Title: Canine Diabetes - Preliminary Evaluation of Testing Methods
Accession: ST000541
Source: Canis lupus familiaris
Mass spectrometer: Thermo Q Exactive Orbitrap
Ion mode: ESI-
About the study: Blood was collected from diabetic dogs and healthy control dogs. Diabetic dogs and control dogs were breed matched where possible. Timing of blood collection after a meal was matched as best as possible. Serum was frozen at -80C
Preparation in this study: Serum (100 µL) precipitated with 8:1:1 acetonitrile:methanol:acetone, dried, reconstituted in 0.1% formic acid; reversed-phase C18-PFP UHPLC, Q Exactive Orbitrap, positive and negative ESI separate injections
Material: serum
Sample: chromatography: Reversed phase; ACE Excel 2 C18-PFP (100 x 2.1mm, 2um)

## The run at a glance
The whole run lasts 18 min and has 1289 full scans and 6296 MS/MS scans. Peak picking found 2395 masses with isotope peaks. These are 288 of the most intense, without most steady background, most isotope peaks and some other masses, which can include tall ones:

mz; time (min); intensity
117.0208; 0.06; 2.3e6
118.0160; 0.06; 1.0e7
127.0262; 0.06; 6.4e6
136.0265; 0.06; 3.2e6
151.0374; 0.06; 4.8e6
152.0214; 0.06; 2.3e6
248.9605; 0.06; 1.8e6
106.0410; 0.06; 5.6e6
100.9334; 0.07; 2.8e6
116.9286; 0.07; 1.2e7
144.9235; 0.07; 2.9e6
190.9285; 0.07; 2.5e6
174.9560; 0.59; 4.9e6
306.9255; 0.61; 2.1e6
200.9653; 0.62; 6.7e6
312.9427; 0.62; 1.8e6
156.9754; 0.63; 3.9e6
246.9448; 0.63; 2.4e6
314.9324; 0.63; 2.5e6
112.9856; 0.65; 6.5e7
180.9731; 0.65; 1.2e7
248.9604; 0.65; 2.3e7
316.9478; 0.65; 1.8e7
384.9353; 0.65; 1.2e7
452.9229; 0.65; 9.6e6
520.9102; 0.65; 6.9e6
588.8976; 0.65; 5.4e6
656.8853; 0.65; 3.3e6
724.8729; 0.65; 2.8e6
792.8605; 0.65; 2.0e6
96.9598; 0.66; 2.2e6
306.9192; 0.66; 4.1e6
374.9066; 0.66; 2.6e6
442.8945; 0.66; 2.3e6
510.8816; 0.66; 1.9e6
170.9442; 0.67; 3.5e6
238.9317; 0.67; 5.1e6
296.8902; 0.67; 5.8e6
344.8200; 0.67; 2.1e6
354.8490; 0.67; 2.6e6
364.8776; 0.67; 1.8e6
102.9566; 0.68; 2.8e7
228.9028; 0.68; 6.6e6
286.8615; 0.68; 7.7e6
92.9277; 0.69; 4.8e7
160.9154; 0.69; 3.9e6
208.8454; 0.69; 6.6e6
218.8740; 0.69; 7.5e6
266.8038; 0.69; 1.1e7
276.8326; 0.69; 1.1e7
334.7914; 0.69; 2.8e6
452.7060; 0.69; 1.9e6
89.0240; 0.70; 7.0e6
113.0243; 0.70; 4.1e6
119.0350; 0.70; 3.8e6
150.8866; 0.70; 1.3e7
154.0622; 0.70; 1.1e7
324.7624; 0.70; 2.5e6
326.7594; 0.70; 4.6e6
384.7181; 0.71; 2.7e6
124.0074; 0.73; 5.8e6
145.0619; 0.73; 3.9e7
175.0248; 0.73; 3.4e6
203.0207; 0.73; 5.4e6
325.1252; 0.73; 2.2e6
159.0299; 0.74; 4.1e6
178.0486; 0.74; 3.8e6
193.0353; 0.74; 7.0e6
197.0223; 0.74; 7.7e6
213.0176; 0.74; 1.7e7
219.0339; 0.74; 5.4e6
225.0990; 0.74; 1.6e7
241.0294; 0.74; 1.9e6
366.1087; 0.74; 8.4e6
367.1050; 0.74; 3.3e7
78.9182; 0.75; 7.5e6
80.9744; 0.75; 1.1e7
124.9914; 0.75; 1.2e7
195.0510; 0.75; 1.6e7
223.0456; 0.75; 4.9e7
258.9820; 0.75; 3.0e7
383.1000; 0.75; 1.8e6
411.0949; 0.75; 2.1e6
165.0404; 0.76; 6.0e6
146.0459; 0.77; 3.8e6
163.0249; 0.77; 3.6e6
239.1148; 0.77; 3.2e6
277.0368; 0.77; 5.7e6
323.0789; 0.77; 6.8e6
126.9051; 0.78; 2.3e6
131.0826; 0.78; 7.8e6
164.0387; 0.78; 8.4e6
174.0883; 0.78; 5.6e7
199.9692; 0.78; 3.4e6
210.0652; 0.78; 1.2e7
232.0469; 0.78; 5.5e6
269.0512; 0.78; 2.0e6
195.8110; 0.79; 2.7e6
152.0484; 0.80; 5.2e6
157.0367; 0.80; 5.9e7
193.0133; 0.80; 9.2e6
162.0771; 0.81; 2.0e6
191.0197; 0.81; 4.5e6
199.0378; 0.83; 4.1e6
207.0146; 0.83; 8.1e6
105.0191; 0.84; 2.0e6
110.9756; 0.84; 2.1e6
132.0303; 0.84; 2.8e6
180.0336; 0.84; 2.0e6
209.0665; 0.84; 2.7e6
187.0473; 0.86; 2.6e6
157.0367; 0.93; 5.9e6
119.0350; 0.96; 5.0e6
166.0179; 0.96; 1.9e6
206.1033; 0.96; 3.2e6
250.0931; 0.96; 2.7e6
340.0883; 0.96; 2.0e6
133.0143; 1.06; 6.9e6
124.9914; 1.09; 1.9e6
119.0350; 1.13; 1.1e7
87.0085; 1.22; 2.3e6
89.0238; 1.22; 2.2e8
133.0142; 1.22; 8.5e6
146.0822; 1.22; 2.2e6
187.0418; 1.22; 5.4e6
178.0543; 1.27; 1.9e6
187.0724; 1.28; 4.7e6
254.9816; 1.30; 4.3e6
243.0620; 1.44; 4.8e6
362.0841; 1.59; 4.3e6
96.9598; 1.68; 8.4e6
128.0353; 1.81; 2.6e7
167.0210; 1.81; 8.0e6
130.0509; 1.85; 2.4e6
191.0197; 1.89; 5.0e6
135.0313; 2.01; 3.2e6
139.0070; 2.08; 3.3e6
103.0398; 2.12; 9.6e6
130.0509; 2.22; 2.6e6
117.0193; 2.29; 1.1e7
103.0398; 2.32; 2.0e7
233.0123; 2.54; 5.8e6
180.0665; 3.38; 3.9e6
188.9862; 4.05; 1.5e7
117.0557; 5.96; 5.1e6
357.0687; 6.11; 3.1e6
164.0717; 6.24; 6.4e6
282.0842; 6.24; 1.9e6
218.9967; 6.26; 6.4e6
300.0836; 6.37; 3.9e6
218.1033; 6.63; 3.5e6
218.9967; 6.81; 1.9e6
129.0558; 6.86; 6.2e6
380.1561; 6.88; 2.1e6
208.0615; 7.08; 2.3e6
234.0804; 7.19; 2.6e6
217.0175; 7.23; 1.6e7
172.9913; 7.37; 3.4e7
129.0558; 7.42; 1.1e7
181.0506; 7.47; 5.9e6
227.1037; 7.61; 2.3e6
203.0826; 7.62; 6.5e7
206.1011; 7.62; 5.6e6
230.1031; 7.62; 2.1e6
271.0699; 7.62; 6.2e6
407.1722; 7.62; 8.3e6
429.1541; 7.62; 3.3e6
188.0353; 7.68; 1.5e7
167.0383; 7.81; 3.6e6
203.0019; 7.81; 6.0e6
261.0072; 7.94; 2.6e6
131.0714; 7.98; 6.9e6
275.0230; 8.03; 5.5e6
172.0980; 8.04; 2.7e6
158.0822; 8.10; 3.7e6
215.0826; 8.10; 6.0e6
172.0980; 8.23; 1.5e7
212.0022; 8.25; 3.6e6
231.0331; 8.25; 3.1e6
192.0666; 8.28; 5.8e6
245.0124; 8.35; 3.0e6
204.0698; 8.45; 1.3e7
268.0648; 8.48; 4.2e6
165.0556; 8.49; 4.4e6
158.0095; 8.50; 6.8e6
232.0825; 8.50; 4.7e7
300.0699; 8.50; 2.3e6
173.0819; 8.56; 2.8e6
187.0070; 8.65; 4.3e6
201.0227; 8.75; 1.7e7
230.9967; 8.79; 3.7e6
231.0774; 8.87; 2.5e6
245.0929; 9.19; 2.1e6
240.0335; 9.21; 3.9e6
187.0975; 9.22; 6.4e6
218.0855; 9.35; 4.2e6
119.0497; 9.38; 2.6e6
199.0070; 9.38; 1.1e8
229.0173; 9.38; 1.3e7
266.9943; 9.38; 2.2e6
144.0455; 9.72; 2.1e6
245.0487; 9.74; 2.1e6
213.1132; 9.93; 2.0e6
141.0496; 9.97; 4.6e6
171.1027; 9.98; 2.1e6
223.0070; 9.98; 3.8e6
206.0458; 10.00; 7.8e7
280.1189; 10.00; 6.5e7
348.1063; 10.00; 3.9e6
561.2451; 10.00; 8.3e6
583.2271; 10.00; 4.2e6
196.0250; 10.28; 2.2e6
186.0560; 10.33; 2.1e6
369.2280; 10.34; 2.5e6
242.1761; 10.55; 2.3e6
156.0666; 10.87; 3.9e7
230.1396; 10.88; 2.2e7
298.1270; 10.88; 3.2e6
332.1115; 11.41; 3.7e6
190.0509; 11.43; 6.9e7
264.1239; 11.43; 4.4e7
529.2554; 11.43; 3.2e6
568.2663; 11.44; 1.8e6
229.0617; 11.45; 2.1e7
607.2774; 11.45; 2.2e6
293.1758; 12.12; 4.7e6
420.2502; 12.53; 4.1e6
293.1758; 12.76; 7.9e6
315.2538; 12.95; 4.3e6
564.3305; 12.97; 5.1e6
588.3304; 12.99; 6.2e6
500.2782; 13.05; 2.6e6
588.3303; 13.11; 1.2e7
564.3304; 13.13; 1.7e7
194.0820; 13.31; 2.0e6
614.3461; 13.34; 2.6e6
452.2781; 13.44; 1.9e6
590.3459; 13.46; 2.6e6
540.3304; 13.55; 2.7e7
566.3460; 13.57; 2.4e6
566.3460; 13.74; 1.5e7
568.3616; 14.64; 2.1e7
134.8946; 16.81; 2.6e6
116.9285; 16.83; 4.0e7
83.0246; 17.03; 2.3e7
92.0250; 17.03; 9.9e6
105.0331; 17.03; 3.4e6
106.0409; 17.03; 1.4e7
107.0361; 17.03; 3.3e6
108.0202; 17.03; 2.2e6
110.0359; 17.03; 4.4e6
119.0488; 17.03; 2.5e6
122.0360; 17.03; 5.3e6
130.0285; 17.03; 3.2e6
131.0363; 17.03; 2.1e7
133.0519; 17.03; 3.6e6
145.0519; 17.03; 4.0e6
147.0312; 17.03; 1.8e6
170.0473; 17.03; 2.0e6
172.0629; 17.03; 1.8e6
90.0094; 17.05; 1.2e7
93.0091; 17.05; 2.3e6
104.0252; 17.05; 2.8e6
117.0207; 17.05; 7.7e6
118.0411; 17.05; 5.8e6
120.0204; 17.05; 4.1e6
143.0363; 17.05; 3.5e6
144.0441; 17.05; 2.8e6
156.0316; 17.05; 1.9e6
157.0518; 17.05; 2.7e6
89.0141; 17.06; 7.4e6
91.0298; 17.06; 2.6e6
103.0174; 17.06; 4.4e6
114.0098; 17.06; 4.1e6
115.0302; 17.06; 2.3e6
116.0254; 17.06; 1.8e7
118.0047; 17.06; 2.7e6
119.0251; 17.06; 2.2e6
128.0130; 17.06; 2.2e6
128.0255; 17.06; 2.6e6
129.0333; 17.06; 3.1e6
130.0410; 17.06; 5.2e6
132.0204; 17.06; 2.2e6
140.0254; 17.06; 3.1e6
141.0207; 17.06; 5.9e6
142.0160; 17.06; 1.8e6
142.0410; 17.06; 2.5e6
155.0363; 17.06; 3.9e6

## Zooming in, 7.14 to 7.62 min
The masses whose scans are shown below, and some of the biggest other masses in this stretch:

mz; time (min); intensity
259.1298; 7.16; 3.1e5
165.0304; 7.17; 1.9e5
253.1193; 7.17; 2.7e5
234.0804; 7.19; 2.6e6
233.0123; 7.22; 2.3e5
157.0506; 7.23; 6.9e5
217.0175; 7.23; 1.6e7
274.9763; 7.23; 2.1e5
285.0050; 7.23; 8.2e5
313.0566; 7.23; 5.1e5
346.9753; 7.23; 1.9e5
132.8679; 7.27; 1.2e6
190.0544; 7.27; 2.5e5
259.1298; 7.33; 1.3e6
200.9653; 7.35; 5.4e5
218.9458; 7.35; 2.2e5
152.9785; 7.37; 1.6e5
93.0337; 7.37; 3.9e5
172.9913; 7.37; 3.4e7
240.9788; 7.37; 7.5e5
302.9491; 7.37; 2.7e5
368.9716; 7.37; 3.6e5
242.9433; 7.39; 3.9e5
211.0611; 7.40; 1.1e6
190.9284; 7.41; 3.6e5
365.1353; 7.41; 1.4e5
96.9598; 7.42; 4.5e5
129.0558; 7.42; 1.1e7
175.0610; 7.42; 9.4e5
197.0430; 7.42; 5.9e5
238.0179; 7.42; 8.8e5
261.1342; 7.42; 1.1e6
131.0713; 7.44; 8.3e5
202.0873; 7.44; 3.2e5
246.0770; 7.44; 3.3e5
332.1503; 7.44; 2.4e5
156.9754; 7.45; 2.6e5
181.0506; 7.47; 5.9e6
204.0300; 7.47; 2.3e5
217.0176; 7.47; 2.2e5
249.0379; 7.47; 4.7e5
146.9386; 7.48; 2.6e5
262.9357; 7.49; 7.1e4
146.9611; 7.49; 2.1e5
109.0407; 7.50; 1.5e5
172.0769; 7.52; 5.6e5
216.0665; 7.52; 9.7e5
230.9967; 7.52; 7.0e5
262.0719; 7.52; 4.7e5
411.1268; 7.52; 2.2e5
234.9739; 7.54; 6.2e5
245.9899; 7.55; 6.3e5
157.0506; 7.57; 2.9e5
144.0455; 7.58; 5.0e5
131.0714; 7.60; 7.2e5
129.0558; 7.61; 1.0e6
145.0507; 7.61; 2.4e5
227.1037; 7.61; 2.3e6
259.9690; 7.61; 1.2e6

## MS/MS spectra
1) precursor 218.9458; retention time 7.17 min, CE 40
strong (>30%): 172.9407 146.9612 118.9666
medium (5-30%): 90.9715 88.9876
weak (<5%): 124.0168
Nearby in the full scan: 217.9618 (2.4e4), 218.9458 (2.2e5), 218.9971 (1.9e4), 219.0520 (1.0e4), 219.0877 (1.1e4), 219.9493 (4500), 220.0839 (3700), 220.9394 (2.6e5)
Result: Reads as inorganic or metal-containing ion. Confidence 0.80.

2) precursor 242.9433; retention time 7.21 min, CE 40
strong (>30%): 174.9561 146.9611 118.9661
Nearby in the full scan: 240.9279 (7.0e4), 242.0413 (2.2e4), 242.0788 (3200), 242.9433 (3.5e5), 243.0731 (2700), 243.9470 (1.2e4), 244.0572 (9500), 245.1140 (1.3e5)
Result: Reads as inorganic or metal-containing ion. Confidence 0.80.

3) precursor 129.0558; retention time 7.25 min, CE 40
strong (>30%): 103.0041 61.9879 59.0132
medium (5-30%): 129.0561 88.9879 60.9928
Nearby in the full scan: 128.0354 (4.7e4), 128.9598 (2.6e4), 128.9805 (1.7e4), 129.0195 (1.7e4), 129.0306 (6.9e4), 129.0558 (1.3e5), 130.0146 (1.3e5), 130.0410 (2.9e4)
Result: Composition C6H9O3-; not identified further. This scan alone may not settle the call. Some main peaks are unassigned, so the spectrum may be mixed. The spectrum may be mixed.

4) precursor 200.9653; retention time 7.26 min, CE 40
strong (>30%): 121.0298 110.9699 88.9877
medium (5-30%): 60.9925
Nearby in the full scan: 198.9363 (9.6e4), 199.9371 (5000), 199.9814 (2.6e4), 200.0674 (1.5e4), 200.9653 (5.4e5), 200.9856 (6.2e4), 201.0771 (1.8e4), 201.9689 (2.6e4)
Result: Reads as inorganic or metal-containing ion. Confidence 0.80.

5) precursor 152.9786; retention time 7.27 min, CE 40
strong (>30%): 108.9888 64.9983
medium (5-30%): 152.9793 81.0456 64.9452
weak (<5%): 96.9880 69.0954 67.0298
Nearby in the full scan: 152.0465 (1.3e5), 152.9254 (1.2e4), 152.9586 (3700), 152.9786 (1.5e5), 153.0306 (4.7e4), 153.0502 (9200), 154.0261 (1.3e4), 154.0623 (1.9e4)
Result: Reads as inorganic or metal-containing ion. This scan alone may not settle the call. Confidence 0.72.

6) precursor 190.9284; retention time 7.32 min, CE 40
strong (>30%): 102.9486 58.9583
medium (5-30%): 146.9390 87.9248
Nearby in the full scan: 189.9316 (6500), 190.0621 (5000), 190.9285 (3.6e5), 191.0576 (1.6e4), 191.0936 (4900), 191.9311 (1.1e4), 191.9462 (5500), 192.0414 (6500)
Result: Reads as inorganic or metal-containing ion. Confidence 0.80.

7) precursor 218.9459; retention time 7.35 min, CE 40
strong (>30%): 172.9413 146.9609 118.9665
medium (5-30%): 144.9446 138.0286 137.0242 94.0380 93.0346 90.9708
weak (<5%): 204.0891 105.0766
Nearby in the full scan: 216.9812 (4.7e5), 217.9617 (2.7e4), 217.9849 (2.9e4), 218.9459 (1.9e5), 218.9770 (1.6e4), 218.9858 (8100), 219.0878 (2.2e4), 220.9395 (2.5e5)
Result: Reads as inorganic or metal-containing ion. Confidence 0.80.

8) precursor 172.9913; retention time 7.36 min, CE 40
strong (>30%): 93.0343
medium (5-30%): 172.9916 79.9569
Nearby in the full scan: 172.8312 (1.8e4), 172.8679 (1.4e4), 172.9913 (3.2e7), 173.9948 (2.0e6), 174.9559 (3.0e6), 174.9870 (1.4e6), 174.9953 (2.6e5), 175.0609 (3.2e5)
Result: [M-H]- of C6H6O4S: Phenylsulfate, O=S(=O)(O)Oc1ccccc1. Confidence 0.94. Likely class: Organic sulfuric acids and derivatives.
Possible structures for C6H6O4S [M-H]- (probability): Phenylsulfate, O=S(=O)(O)Oc1ccccc1, p=0.94; none of these, p=0.06
Annotated peaks: 93.0343 = C6H5O-; 172.9916 = C6H5O4S- precursor

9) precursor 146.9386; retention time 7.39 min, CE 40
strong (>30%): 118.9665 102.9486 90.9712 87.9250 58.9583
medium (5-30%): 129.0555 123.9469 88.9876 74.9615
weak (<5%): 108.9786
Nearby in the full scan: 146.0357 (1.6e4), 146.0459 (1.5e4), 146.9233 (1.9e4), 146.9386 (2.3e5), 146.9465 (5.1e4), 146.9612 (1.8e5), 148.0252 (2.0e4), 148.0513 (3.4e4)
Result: Reads as inorganic or metal-containing ion. Confidence 0.80. The spectrum may be mixed.

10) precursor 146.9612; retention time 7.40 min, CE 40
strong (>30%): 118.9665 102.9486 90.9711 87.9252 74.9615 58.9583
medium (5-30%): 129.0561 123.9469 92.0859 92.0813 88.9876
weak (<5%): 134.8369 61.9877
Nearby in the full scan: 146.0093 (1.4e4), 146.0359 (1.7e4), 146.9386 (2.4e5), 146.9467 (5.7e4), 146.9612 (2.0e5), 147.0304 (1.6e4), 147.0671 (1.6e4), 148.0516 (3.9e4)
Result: Reads as inorganic or metal-containing ion. Confidence 0.80. The spectrum may be mixed.

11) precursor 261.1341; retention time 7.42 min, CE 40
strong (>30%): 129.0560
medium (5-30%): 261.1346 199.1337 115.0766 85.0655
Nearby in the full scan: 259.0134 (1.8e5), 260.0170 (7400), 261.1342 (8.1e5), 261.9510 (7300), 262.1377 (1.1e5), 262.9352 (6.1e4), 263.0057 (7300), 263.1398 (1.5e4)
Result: Ion C12H21O6-, likely [M-H]- of C12H22O6; structure open. Confidence 0.99. Likely class: Fatty Acyls.
Possible structures for C12H22O6 [M-H]- (probability): 2,3-dihydroxy-2,3-bis(2-methylpropyl)butanedioic acid, CC(C)CC(O)(C(=O)O)C(O)(CC(C)C)C(=O)O, p=0.11; 2,3-dibutyl-2,3-dihydroxybutanedioic acid, CCCCC(O)(C(=O)O)C(O)(CCCC)C(=O)O, p=0.11; 2,3-di(butan-2-yl)-2,3-dihydroxybutanedioic acid, CCC(C)C(O)(C(=O)O)C(O)(C(=O)O)C(C)CC, p=0.04; none of these, p=0.74
Annotated peaks: 85.0655 = C5H9O-; 115.0766 = C6H11O2-; 129.0560 = C6H9O3-; 199.1337 = C11H19O3-; 261.1346 = C12H21O6- precursor

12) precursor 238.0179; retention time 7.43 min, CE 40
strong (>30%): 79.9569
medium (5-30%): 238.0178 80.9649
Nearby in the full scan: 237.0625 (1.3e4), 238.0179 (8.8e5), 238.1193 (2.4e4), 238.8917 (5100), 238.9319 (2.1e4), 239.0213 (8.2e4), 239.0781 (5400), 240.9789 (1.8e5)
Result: Ion C10H8NO4S-, likely [M-H]- of C10H9NO4S; structure open. Confidence 1.00.
Annotated peaks: 80.9649 = HO3S-; 238.0178 = C10H8NO4S- precursor

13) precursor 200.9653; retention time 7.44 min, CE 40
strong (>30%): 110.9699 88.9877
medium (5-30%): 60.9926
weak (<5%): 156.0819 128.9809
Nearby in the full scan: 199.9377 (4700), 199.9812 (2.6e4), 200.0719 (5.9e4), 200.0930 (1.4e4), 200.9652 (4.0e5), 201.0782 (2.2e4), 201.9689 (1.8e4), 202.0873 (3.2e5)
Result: Reads as inorganic or metal-containing ion. Confidence 0.80.

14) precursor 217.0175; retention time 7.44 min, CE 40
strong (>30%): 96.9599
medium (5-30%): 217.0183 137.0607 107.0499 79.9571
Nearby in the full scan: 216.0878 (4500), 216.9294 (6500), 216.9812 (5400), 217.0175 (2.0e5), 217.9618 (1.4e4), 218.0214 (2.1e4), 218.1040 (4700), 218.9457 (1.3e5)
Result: Ion C8H9O5S-, likely [M-H]- of C8H10O5S; structure open. Confidence 1.00.
Annotated peaks: 96.9599 = HO4S-; 107.0499 = C7H7O-; 137.0607 = C8H9O2-; 217.0183 = C8H9O5S- precursor

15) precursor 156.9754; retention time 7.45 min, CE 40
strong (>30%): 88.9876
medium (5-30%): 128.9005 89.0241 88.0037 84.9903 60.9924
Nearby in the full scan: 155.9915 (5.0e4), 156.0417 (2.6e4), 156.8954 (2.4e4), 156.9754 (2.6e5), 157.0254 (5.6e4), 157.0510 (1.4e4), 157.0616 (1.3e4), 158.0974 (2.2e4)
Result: Reads as magnesium adduct ion (MgC5H2O3Na-). Confidence 0.51.

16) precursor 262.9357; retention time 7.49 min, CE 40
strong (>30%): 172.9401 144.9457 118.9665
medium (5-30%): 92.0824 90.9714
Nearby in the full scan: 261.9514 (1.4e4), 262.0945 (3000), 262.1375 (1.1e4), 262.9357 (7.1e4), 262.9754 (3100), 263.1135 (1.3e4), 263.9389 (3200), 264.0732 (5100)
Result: Reads as inorganic or metal-containing ion. Confidence 0.80.

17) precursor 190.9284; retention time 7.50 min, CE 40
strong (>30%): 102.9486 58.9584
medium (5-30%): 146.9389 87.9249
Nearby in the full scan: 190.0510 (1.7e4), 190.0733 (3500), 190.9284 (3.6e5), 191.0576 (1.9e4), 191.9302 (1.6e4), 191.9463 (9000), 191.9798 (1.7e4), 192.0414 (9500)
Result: Reads as inorganic or metal-containing ion. Confidence 0.80.

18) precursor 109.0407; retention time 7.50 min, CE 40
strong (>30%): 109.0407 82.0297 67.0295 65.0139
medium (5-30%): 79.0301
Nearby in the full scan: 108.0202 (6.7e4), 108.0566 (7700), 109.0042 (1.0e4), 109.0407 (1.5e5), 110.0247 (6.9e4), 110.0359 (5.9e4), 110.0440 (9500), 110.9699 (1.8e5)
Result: Ion C5H5N2O-, likely [M-H]- of C5H6N2O; structure open. Confidence 0.96.
Possible structures for C5H6N2O [M-H]- (probability): N-[(Z)-2-cyanoethenyl]acetamide, CC(=O)NC=CC#N, p=0.43; N-(1-cyanoethenyl)acetamide, C=C(C#N)NC(C)=O, p=0.08; none of these, p=0.49
Annotated peaks: 65.0139 = C3HN2-; 67.0295 = C3H3N2-; 79.0301 = C4H3N2-; 82.0297 = C4H4NO-; 109.0407 = C5H5N2O- precursor

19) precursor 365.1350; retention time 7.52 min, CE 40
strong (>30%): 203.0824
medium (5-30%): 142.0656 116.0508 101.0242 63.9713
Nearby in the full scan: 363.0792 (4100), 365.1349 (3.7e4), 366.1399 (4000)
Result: Ion C17H21N2O7-, likely [M-H]- of C17H22N2O7; structure open. Confidence 0.95.
Possible structures for C17H22N2O7 [M-H]- (probability): 1-beta-D-Glucopyranosyl-L-tryptophan, NC(Cc1cn(C2OC(CO)C(O)C(O)C2O)c2ccccc12)C(=O)O, p=0.07; N-(1-Deoxy-1-fructosyl)tryptophan, O=C(O)C(Cc1c[nH]c2ccccc12)NCC1(O)OC(CO)C(O)C1O, p=0.05; NC(Cc1c[nH]c2ccccc12)C(=O)OCC1OC(O)C(O)C(O)C1O, p=0.05; NC(Cc1c[nH]c2ccccc12)C(=O)OCC1OC(O)(CO)C(O)C1O, p=0.03; NC(Cc1c[nH]c2ccccc12)C(=O)OC1C(O)OC(CO)C(O)C1O, p=0.03; none of these, p=0.77
Annotated peaks: 101.0242 = C4H5O3-; 116.0508 = C8H6N-; 142.0656 = C10H8N-; 203.0824 = C11H11N2O2-

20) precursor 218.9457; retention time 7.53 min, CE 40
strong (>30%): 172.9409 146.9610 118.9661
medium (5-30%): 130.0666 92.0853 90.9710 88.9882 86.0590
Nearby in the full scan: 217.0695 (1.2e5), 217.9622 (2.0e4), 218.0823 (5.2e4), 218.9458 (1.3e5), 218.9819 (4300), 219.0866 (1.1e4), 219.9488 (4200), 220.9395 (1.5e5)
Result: Reads as inorganic or metal-containing ion. Confidence 0.80.

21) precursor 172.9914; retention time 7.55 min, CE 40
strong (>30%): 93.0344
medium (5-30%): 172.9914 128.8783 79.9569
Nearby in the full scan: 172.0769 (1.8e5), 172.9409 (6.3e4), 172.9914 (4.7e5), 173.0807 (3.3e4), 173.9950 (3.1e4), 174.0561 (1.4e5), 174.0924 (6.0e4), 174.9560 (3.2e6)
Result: Likely Phenylsulfate, O=S(=O)(O)Oc1ccccc1 (C6H6O4S, [M-H]-). Confidence 0.80.
Possible structures for C6H6O4S [M-H]- (probability): Phenylsulfate, O=S(=O)(O)Oc1ccccc1, p=0.80; O-phenolsulfonic acid, O=S(=O)(O)c1ccccc1O, p=0.03; none of these, p=0.17
Annotated peaks: 93.0344 = C6H5O-; 172.9914 = C6H5O4S- precursor

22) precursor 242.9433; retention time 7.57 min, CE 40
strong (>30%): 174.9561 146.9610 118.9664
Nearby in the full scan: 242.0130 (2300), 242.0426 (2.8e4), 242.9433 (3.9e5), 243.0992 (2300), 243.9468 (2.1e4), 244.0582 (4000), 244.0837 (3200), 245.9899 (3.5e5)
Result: Reads as inorganic or metal-containing ion. Confidence 0.80.

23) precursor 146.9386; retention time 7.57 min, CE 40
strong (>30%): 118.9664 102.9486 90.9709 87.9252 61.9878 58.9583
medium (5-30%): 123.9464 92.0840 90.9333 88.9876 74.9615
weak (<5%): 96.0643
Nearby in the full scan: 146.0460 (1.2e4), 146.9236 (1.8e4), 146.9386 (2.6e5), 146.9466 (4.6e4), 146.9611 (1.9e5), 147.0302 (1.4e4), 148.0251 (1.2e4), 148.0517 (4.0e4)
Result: Reads as inorganic or metal-containing ion. Confidence 0.80. The spectrum may be mixed.

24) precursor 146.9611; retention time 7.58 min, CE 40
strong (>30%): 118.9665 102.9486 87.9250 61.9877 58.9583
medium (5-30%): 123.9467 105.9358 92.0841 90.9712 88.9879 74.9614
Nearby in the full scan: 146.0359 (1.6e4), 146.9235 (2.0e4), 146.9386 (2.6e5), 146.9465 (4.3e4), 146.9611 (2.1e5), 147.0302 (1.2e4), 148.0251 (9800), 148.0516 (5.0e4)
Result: Reads as inorganic or metal-containing ion. Confidence 0.80. The spectrum may be mixed.

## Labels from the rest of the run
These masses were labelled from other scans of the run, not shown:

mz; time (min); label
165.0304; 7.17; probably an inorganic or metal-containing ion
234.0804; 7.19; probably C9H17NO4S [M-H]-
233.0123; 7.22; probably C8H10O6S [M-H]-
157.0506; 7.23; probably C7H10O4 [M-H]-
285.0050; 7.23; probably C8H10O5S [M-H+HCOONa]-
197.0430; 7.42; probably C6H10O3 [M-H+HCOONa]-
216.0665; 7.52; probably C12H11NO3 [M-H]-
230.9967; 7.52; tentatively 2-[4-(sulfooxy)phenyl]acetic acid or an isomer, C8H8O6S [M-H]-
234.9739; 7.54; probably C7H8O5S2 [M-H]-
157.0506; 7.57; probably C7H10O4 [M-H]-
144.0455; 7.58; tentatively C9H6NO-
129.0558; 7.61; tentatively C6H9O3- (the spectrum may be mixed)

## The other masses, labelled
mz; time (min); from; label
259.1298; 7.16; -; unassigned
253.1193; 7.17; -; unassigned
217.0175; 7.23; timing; probably [M-H]- of the molecule that gives 285.0050 (C8H10O5S)
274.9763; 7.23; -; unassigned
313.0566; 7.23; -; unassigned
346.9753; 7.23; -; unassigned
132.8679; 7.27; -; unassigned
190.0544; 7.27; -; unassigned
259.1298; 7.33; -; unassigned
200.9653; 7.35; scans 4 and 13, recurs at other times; probably an inorganic or metal-containing ion (perhaps background, or a peak's tail)
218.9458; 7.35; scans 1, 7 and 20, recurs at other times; probably an inorganic or metal-containing ion (perhaps background, or a peak's tail)
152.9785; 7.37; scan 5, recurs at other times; probably an inorganic or metal-containing ion (perhaps background, or a peak's tail)
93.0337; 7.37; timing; probably an in-source fragment of the molecule that gives 172.9913 (Phenylsulfate)
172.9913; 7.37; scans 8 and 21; Phenylsulfate, C6H6O4S [M-H]-
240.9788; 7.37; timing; probably [M-H+HCOONa]- of the molecule that gives 172.9913 (Phenylsulfate)
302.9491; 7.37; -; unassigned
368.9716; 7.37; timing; probably [2M+Na-2H]- of the molecule that gives 172.9913 (Phenylsulfate)
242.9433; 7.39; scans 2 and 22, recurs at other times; probably an inorganic or metal-containing ion (perhaps background, or a peak's tail)
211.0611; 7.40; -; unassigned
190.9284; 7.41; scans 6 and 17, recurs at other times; probably an inorganic or metal-containing ion (perhaps background, or a peak's tail)
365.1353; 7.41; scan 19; probably C17H22N2O7 [M-H]-
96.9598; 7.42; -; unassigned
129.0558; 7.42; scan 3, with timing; probably [M-H]- of the molecule that gives 197.0430 (C6H10O3)
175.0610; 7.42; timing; probably [M+HCOO]- of the molecule that gives 197.0430 (C6H10O3)
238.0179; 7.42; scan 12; probably C10H9NO4S [M-H]-
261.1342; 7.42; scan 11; probably C12H22O6 [M-H]-
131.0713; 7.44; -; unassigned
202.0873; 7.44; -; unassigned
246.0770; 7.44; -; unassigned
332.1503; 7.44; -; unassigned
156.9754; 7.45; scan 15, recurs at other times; probably a magnesium adduct ion (perhaps background, or a peak's tail)
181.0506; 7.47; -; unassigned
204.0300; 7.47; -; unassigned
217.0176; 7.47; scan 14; probably C8H10O5S [M-H]-
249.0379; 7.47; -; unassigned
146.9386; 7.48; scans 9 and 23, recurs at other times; probably an inorganic or metal-containing ion (perhaps background, or a peak's tail)
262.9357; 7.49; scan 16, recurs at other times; probably an inorganic or metal-containing ion (perhaps background, or a peak's tail)
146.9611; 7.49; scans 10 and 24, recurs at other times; probably an inorganic or metal-containing ion (perhaps background, or a peak's tail)
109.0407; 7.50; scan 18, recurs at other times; probably C5H6N2O [M-H]- (perhaps background, or a peak's tail)
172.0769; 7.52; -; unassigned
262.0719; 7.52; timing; probably [M+HCOO]- of the molecule that gives 216.0665 (C12H11NO3)
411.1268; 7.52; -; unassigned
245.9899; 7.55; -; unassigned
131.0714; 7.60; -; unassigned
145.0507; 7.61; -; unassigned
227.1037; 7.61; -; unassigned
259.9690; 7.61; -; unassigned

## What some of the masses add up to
- At 7.23 min, 2 masses probably come from one molecule, C8H10O5S: 285.0050 [M-H+HCOONa]- and 217.0175 [M-H]-.
- At 7.37 min, 4 masses probably come from one molecule, Phenylsulfate (C6H6O4S): 172.9913 [M-H]-, 240.9788 [M-H+HCOONa]-, 368.9716 [2M+Na-2H]- and 93.0337 fragment.
- At 7.42 min, 3 masses probably come from one molecule, C6H10O3: 197.0430 [M-H+HCOONa]-, 129.0558 [M-H]- and 175.0610 [M+HCOO]-.
- At 7.52 min, 2 masses probably come from one molecule, C12H11NO3: 216.0665 [M-H]- and 262.0719 [M+HCOO]-.